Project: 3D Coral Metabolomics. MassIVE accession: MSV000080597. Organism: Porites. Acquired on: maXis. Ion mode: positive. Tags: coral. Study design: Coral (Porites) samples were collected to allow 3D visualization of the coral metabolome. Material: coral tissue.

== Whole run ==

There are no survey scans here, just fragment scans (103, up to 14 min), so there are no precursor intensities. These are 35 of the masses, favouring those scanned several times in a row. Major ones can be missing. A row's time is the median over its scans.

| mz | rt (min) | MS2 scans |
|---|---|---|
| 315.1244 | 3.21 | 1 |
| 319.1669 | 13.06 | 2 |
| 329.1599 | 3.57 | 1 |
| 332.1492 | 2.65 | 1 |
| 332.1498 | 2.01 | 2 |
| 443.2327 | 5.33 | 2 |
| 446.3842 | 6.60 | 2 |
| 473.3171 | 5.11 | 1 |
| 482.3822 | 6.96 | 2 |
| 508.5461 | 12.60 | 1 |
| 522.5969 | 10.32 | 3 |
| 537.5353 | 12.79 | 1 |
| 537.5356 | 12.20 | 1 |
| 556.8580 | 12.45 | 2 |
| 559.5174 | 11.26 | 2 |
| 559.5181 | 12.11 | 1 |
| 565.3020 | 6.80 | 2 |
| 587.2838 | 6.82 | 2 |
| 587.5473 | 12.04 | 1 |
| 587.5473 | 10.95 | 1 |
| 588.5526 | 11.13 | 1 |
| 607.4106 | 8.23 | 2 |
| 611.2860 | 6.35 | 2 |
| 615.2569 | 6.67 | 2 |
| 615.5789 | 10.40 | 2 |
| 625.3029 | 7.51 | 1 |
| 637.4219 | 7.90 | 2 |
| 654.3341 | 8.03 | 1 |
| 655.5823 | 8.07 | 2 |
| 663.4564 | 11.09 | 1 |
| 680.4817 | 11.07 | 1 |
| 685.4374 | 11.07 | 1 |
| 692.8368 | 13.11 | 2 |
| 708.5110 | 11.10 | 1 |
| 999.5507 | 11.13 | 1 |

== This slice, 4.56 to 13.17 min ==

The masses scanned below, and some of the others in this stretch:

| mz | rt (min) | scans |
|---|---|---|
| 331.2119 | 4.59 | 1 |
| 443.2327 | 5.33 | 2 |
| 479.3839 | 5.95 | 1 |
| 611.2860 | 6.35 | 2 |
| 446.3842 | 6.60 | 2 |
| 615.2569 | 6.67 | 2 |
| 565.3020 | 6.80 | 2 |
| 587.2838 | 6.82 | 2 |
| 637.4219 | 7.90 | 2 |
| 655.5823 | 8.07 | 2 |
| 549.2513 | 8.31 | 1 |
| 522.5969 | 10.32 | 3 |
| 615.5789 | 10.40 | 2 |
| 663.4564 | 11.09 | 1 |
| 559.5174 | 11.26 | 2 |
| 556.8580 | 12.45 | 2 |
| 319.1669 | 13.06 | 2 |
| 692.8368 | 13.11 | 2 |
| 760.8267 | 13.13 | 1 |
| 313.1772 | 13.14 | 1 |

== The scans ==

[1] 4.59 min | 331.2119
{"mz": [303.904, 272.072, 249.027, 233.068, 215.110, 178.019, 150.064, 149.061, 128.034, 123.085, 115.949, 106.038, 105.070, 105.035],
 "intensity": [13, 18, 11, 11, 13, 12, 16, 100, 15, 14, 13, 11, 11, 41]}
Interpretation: By mass alone: 128.034 C5H6NO3+, 105.070 C8H9+.

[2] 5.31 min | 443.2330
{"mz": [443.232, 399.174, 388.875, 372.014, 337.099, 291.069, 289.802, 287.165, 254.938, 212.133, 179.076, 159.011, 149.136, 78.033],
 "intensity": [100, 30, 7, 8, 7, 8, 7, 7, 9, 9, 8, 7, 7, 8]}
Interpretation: Ion formula C28H31N2O3+; adduct and structure open.

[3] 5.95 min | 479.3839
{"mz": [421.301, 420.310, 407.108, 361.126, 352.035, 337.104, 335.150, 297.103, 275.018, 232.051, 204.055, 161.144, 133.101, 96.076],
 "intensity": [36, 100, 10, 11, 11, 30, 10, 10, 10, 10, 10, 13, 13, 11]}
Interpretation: Mass differences fit C3H9N to 420.310. By mass alone: 133.101 C10H13+.

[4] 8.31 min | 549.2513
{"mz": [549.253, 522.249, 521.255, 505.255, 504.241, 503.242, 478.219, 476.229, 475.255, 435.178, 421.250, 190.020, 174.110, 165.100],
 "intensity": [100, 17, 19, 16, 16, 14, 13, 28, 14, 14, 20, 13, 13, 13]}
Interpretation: Ion C28H31F2N8O2+; neutral C28H30F2N8O2, RDBE 17; structure open.
Peaks: 549.253 C28H31F2N8O2+ precursor; 521.255 C27H31F2N8O+ (CO lost); 478.219 C25H26F2N7O+ (C3H5NO lost); 476.229 C27H28F2N5O+ (CH3N3O lost); 475.255 C25H31N8O2+ (C3F2 lost)

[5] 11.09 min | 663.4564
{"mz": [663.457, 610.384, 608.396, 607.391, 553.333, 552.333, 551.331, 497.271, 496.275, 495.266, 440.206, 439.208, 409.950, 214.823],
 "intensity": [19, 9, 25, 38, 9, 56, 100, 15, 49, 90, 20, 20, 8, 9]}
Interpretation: Tentative: Tris(2,4-di-tert-butylphenyl)phosphate (C42H63O4P, [M+H]+), CC(C)(C)c1ccc(OP(=O)(Oc2ccc(C(C)(C)C)cc2C(C)(C)C)Oc2ccc(C(C)(C)C)cc2C(C)(C)C)c(C(C)(C)C)c1, or a close isomer.
Peaks: 607.391 C38H56O4P+ (C4H8 lost); 551.331 C34H48O4P+; 495.266 C30H40O4P+

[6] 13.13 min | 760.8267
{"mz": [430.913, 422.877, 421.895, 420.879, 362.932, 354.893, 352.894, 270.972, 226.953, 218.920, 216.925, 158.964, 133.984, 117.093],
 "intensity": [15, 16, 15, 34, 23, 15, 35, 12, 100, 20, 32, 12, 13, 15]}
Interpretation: No confident match or formula.

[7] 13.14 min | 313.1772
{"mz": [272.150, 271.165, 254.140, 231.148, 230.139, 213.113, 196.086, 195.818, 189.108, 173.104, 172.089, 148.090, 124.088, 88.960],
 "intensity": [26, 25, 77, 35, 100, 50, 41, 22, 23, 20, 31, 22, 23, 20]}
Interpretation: Formula candidates: C15H25N2O5+ 0.64. The first would be C15H24N2O5 as [M+H]+. Assuming C15H25N2O5+: assigned ions: 272.150 C13H22NO5+, 271.165 C13H23N2O4+, 254.140 C13H20NO4+, 231.148 C14H19N2O+, 230.139 C11H20NO4+, 213.113 C11H17O4+. Mass differences fit C2H2O to 271.165.

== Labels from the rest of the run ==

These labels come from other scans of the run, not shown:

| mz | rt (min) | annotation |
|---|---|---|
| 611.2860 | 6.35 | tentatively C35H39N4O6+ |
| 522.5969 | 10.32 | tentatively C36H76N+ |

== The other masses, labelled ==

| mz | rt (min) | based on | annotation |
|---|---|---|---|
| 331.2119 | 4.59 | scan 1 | unlabelled |
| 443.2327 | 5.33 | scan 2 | probably C28H31N2O3+ |
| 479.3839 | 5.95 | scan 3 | unlabelled |
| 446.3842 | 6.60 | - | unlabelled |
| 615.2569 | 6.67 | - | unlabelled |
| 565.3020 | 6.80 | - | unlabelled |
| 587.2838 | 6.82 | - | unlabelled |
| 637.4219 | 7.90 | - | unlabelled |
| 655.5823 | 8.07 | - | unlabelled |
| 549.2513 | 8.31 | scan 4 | C28H31F2N8O2+ |
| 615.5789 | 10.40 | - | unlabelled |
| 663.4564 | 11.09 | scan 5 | tentatively Tris(2,4-di-tert-butylphenyl)phosphate or an isomer, C42H63O4P [M+H]+, usually a lab contaminant |
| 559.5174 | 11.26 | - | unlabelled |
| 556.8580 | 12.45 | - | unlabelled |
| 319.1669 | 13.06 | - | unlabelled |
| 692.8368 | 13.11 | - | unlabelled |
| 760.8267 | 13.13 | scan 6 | unlabelled |
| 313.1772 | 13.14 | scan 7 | unlabelled |